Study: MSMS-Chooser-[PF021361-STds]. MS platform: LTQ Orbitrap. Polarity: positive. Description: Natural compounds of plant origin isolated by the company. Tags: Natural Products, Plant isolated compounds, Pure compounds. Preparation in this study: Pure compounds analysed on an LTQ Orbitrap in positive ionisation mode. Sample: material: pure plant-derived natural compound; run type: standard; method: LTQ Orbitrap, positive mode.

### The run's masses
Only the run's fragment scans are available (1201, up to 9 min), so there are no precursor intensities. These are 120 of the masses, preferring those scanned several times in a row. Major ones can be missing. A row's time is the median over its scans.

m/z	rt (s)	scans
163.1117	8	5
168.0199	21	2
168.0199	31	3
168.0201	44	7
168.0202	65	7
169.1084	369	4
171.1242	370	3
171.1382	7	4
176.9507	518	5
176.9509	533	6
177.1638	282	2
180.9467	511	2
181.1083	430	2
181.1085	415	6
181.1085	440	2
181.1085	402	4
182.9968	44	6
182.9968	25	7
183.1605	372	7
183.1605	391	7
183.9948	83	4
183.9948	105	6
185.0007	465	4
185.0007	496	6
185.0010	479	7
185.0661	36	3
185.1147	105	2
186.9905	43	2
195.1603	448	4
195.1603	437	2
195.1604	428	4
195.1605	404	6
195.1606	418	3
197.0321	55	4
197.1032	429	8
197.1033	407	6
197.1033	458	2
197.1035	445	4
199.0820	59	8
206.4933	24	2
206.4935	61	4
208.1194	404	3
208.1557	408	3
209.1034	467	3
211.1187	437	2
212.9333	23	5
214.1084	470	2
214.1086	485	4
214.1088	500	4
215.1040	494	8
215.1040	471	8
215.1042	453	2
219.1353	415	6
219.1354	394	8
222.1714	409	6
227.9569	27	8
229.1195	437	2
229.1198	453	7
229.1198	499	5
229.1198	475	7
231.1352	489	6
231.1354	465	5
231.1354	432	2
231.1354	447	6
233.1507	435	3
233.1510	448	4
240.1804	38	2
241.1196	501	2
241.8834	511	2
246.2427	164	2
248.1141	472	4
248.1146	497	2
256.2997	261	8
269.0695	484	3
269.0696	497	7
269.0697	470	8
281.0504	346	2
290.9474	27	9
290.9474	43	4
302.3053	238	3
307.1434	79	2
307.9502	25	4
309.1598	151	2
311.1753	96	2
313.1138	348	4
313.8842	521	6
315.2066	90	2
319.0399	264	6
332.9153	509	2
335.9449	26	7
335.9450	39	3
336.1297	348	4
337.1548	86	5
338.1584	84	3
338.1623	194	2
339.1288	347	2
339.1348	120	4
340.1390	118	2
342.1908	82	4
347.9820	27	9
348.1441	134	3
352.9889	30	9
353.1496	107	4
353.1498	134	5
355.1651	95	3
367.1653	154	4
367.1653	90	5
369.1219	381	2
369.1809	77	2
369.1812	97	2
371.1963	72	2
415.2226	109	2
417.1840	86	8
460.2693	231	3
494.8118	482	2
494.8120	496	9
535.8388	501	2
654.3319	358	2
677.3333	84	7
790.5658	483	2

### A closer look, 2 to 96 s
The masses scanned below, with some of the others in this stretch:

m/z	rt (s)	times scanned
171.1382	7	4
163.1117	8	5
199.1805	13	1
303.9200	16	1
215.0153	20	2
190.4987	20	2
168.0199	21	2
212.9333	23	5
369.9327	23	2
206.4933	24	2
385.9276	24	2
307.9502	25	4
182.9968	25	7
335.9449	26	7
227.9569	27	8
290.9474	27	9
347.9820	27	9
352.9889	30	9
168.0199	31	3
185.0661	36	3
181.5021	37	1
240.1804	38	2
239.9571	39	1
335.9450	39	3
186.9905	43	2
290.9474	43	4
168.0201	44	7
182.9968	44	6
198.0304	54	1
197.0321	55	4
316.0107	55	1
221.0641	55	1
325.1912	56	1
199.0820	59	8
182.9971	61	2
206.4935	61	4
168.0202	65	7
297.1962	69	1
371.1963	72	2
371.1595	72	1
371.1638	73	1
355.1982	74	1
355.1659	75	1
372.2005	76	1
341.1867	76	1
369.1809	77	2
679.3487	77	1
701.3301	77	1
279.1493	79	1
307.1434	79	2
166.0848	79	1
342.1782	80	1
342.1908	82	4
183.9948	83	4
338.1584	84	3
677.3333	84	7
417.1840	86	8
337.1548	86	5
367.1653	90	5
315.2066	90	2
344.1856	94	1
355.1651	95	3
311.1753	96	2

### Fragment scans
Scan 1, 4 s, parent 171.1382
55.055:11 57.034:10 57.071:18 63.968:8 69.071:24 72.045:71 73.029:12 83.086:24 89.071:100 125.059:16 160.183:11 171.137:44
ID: Likely formula C10H18O2 ([M+H]+, ion C10H19O2+).

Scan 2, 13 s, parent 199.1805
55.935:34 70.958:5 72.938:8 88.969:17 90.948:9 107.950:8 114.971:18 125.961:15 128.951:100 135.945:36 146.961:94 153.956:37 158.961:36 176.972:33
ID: Reads as inorganic or metal-containing ion. Estimated probability 0.80.

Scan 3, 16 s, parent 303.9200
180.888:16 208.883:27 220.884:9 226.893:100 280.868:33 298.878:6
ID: Reads as inorganic or metal-containing ion. Estimated probability 0.80.

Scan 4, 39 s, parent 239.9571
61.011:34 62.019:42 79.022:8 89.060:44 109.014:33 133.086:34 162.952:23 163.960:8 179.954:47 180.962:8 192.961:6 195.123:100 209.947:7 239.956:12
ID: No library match. No confident formula.

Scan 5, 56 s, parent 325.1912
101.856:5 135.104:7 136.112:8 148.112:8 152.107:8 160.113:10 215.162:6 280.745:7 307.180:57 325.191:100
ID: Ion formula C20H25N2O2+; adduct and structure open. Estimated probability 1.00.
Assigned peaks: m/z 136.112 C9H14N+ | m/z 148.112 C10H14N+ | m/z 152.107 C9H14NO+ | m/z 160.113 C11H14N+ | m/z 307.180 C20H23N2O+ (loss of H2O) | m/z 325.191 C20H25N2O2+ (precursor)

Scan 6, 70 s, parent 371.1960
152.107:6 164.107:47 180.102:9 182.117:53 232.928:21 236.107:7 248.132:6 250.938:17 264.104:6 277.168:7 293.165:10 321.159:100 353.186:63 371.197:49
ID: Likely formula C21H26N2O4 ([M+H]+, ion C21H27N2O4+). Estimated probability 0.95.
Assigned peaks: m/z 152.107 C9H14NO+ | m/z 164.107 C10H14NO+ | m/z 180.102 C10H14NO2+ | m/z 182.117 C10H16NO2+ | m/z 236.107 C16H14NO+ | m/z 277.168 C19H21N2+ (loss of C2H6O4) | m/z 293.165 C19H21N2O+ (loss of C2H6O3) | m/z 321.159 C20H21N2O2+ | m/z 353.186 C21H25N2O3+ (loss of H2O) | m/z 371.197 C21H27N2O4+ (precursor)

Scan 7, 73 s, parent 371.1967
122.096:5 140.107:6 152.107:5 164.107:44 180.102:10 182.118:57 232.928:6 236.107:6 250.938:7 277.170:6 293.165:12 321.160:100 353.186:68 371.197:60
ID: Likely formula C21H26N2O4 ([M+H]+, ion C21H27N2O4+). Estimated probability 0.95.
Assigned peaks: m/z 122.096 C8H12N+ | m/z 140.107 C8H14NO+ | m/z 152.107 C9H14NO+ | m/z 164.107 C10H14NO+ | m/z 180.102 C10H14NO2+ | m/z 182.118 C10H16NO2+ | m/z 236.107 C16H14NO+ | m/z 277.170 C19H21N2+ (loss of C2H6O4) | m/z 293.165 C19H21N2O+ (loss of C2H6O3) | m/z 321.160 C20H21N2O2+ | m/z 353.186 C21H25N2O3+ (loss of H2O) | m/z 371.197 C21H27N2O4+ (precursor)

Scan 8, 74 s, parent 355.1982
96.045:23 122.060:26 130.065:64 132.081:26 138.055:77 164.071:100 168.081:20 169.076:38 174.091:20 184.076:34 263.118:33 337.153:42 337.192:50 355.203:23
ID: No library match. No confident formula. By mass alone: 132.081 C9H10N+.

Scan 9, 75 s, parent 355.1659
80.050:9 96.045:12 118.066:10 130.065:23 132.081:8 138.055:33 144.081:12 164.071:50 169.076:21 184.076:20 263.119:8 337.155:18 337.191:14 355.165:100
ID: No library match. Ranked ion formulas (unconfirmed): C20H23N2O4+ 0.86. The first would be C20H22N2O4 as [M+H]+. Assuming C20H23N2O4+: fragment formulas: 337.155 C20H21N2O3+, 263.119 C17H15N2O+, 184.076 C12H10NO+, 169.076 C11H9N2+, 164.071 C9H10NO2+, 144.081 C10H10N+, 138.055 C7H8NO2+, 132.081 C9H10N+, 130.065 C9H8N+, 118.066 C8H8N+, 96.045 C5H6NO+, 80.050 C5H6N+. Losses from the precursor: H2O to 337.155.

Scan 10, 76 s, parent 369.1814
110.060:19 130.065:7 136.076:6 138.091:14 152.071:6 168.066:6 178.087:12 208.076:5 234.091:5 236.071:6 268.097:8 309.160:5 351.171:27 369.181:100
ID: Likely formula C21H24N2O4 ([M+H]+, ion C21H25N2O4+). Estimated probability 0.96. Likely class: Vobasan alkaloids.
Assigned peaks: m/z 110.060 C6H8NO+ | m/z 130.065 C9H8N+ | m/z 136.076 C8H10NO+ | m/z 138.091 C8H12NO+ | m/z 152.071 C8H10NO2+ | m/z 168.066 C8H10NO3+ | m/z 178.087 C10H12NO2+ | m/z 208.076 C14H10NO+ | m/z 234.091 C16H12NO+ | m/z 236.071 C15H10NO2+ | m/z 268.097 C16H14NO3+ | m/z 309.160 C19H21N2O2+ (loss of C2H4O2) | m/z 351.171 C21H23N2O3+ (loss of H2O) | m/z 369.181 C21H25N2O4+ (precursor)

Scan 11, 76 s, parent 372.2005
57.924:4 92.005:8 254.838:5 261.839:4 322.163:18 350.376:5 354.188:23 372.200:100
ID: Ion formula C21H27N2O4+; adduct and structure open. What was isolated is the M+1 isotope of that ion.

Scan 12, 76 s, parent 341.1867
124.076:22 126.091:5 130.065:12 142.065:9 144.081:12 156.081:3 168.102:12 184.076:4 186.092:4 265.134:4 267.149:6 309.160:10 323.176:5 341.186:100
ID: Tentatively CCC1CNC2Cc3c([nH]c4ccccc34)C(=O)CC1C2C(=O)OC (C20H24N2O3, [M+H]+). Estimated probability 0.62.
Structure candidates for C20H24N2O3 [M+H]+, most likely first: CCC1CNC2Cc3c([nH]c4ccccc34)C(=O)CC1C2C(=O)OC: 0.62 | CC=C1CNC2CC1C(C(=O)OC)C13CCOC21Nc1ccccc13: 0.05 | C=CC1(CC(=O)OC)CCCN2C(=O)CC3c4ccccc4NC3C21: 0.03 | not listed: 0.30
Assigned peaks: m/z 124.076 C7H10NO+ | m/z 126.091 C7H12NO+ | m/z 130.065 C9H8N+ | m/z 142.065 C10H8N+ | m/z 144.081 C10H10N+ | m/z 156.081 C11H10N+ | m/z 168.102 C9H14NO2+ | m/z 184.076 C12H10NO+ | m/z 186.092 C12H12NO+ | m/z 265.134 C17H17N2O+ (loss of C3H8O2) | m/z 267.149 C17H19N2O+ (loss of C3H6O2) | m/z 309.160 C19H21N2O2+ (loss of CH4O) | m/z 323.176 C20H23N2O2+ (loss of H2O) | m/z 341.186 C20H25N2O3+ (precursor)

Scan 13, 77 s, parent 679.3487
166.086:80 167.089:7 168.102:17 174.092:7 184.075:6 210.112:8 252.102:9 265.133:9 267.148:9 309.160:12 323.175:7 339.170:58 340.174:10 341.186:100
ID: Tentative composition C40H47N4O6+. Estimated probability 0.88.
Assigned peaks: m/z 166.086 C9H12NO2+ | m/z 168.102 C9H14NO2+ | m/z 174.092 C11H12NO+ | m/z 184.075 C12H10NO+ | m/z 210.112 C11H16NO3+ | m/z 252.102 C16H14NO2+ | m/z 265.133 C17H17N2O+ | m/z 267.148 C17H19N2O+ | m/z 309.160 C19H21N2O2+ | m/z 339.170 C20H23N2O3+

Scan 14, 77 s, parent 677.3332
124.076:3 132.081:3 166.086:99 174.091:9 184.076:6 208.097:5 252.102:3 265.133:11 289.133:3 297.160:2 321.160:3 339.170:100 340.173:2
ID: [2M+H]+ of C20H22N2O3; a weak lead is Perivine, CC=C1CNC2Cc3c([nH]c4ccccc34)C(=O)CC1C2C(=O)OC or something close to it. This ion alone may not settle the call. Estimated probability 0.63.
Assigned peaks: m/z 166.086 C9H12NO2+ | m/z 174.091 C11H12NO+ | m/z 184.076 C12H10NO+ | m/z 208.097 C11H14NO3+ | m/z 265.133 C17H17N2O+ | m/z 339.170 C20H23N2O3+

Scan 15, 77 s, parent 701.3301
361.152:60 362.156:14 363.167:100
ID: Likely formula C40H46N4O6 ([M+Na]+, ion C40H46N4NaO6+). This ion alone may not settle the call. Estimated probability 0.77.

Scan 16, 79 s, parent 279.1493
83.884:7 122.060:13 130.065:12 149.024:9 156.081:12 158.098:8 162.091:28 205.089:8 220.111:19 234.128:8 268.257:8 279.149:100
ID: Tentative composition C18H19N2O+. Estimated probability 0.65.
Assigned peaks: m/z 122.060 C7H8NO+ | m/z 130.065 C9H8N+ | m/z 156.081 C11H10N+ | m/z 162.091 C10H12NO+ | m/z 220.111 C16H14N+ (loss of C2H5NO) | m/z 234.128 C17H16N+ (loss of CH3NO) | m/z 279.149 C18H19N2O+ (precursor)

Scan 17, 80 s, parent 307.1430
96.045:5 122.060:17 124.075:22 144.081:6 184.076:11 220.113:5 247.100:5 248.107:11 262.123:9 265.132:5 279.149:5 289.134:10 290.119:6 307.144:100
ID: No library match. Ranked ion formulas (unconfirmed): C19H19N2O2+ 0.68; C11H23N4O4S+ 0.13. The first would be C19H18N2O2 as [M+H]+. Assuming C19H19N2O2+: peaks explained: 290.119 C19H16NO2+, 289.134 C19H17N2O+, 279.149 C18H19N2O+, 265.132 C17H17N2O+, 262.123 C18H16NO+, 248.107 C17H14NO+, 220.113 C16H14N+, 184.076 C12H10NO+, 144.081 C10H10N+, 124.075 C7H10NO+, 122.060 C7H8NO+, 96.045 C5H6NO+. Losses from the precursor: H2O to 289.134, CO to 279.149, C2H2O to 265.132, CH3NO to 262.123.

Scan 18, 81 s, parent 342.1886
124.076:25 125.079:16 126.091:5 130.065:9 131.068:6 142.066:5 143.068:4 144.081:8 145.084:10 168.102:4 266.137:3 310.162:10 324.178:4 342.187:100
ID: Likely formula C20H24N2O3 ([M+H]+, ion C20H25N2O3+). What was isolated is the M+1 isotope of that ion. Estimated probability 0.70.

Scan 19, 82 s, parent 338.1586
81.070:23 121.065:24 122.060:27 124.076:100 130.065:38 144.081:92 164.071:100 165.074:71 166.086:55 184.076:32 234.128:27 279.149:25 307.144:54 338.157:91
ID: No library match. Ranked ion formulas (unconfirmed): C17H24NO6+ 0.26. By mass alone: 81.070 C6H9+.

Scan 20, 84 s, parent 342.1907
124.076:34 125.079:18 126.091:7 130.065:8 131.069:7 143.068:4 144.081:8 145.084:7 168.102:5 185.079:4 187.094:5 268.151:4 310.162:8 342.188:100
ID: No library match. No confident formula. Losses from the precursor: CH4O to 310.162. By mass alone: 144.081 C10H10N+.

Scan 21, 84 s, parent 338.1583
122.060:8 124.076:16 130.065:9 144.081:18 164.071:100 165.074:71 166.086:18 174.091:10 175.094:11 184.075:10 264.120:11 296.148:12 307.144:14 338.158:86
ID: Likely formula C20H20N2O3 ([M+H]+, ion C20H21N2O3+). What was isolated is the M+1 isotope of that ion. Estimated probability 0.87.

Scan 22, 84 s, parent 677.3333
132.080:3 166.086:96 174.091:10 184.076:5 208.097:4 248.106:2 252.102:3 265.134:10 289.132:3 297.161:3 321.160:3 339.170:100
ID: [2M+H]+ of C20H22N2O3; a weak lead is Perivine, CC=C1CNC2Cc3c([nH]c4ccccc34)C(=O)CC1C2C(=O)OC or something close to it. This ion alone may not settle the call. Estimated probability 0.63.
Assigned peaks: m/z 166.086 C9H12NO2+ | m/z 174.091 C11H12NO+ | m/z 184.076 C12H10NO+ | m/z 208.097 C11H14NO3+ | m/z 265.134 C17H17N2O+ | m/z 339.170 C20H23N2O3+

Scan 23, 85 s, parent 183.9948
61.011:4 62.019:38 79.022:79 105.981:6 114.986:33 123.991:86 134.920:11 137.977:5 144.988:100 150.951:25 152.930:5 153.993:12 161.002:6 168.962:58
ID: Reads as inorganic or metal-containing ion. Estimated probability 0.80.

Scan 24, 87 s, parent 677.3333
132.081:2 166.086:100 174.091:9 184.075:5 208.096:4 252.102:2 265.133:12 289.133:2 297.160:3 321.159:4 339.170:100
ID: [2M+H]+ of C20H22N2O3; a weak lead is Perivine, CC=C1CNC2Cc3c([nH]c4ccccc34)C(=O)CC1C2C(=O)OC or something close to it. This ion alone may not settle the call. Estimated probability 0.66.
Assigned peaks: m/z 166.086 C9H12NO2+ | m/z 174.091 C11H12NO+ | m/z 184.075 C12H10NO+ | m/z 208.096 C11H14NO3+ | m/z 265.133 C17H17N2O+ | m/z 339.170 C20H23N2O3+

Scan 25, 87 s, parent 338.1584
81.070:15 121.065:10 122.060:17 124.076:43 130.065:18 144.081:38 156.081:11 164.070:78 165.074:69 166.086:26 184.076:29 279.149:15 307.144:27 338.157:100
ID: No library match. No confident formula. By mass alone: 81.070 C6H9+.

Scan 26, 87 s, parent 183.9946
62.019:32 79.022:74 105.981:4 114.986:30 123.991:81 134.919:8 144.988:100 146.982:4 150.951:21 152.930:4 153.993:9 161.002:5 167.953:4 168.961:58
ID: Reads as inorganic or metal-containing ion. Estimated probability 0.80.

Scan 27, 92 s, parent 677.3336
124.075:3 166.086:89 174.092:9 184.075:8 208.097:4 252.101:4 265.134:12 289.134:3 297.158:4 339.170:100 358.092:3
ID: [2M+H]+ of C20H22N2O3; a weak lead is Perivine, CC=C1CNC2Cc3c([nH]c4ccccc34)C(=O)CC1C2C(=O)OC or something close to it. This ion alone may not settle the call. Estimated probability 0.62.
Assigned peaks: m/z 166.086 C9H12NO2+ | m/z 174.092 C11H12NO+ | m/z 184.075 C12H10NO+ | m/z 252.101 C16H14NO2+ | m/z 265.134 C17H17N2O+ | m/z 339.170 C20H23N2O3+

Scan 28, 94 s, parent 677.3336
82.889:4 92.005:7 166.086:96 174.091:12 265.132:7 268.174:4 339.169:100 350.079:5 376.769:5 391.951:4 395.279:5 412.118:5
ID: [2M+H]+ of C20H22N2O3; a weak lead is Perivine, CC=C1CNC2Cc3c([nH]c4ccccc34)C(=O)CC1C2C(=O)OC or something close to it. This ion alone may not settle the call. Estimated probability 0.66.
Assigned peaks: m/z 166.086 C9H12NO2+ | m/z 174.091 C11H12NO+ | m/z 412.118 C25H18NO5+

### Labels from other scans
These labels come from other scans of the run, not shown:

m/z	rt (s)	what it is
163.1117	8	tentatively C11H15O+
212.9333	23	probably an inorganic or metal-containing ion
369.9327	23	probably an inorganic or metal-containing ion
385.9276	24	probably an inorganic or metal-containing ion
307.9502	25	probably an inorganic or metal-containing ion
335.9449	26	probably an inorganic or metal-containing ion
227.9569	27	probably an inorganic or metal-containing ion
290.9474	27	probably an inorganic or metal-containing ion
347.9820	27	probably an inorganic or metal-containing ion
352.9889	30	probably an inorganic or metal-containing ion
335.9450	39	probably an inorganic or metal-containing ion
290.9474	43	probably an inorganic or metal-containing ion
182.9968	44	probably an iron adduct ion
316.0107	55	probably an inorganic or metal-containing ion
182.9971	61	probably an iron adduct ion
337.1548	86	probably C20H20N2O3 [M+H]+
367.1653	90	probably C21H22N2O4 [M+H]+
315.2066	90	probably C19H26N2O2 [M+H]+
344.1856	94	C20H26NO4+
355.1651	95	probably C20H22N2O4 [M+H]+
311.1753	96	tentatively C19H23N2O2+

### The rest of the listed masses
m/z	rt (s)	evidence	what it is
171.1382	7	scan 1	probably C10H18O2 [M+H]+
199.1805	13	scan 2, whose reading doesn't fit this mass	unlabelled
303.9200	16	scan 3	probably an inorganic or metal-containing ion
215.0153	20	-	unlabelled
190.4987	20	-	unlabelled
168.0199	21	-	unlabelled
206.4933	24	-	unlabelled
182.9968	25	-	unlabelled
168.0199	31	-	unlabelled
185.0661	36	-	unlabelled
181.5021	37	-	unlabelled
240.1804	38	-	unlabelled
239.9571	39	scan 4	unlabelled
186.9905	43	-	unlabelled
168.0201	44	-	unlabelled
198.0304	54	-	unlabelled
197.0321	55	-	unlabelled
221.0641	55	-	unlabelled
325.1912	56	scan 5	C20H25N2O2+
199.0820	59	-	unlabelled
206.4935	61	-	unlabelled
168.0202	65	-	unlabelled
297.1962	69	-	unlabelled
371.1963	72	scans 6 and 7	probably C21H26N2O4 [M+H]+
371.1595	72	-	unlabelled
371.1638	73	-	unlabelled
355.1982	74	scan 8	unlabelled
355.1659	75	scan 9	unlabelled
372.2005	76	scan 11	perhaps an isotope peak of C21H27N2O4+
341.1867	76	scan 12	tentatively CCC1CNC2Cc3c([nH]c4ccccc34)C(=O)CC1C2C(=O)OC, C20H24N2O3 [M+H]+
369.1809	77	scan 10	probably C21H24N2O4 [M+H]+
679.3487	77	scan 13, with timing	probably [M+H]+ of the molecule that gives 701.3301 (C40H46N4O6)
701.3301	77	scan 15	probably C40H46N4O6 [M+Na]+
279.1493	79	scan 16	tentatively C18H19N2O+
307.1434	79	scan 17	unlabelled
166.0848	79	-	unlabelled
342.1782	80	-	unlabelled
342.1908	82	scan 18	perhaps an isotope peak of C20H25N2O3+
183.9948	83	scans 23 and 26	probably an inorganic or metal-containing ion
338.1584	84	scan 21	perhaps an isotope peak of C20H21N2O3+
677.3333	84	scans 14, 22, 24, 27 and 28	tentatively Perivine or an isomer, C20H22N2O3 [2M+H]+
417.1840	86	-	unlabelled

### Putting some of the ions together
- At 77 s, 2 masses probably come from one molecule, C40H46N4O6: 701.3301 [M+Na]+ and 679.3487 [M+H]+.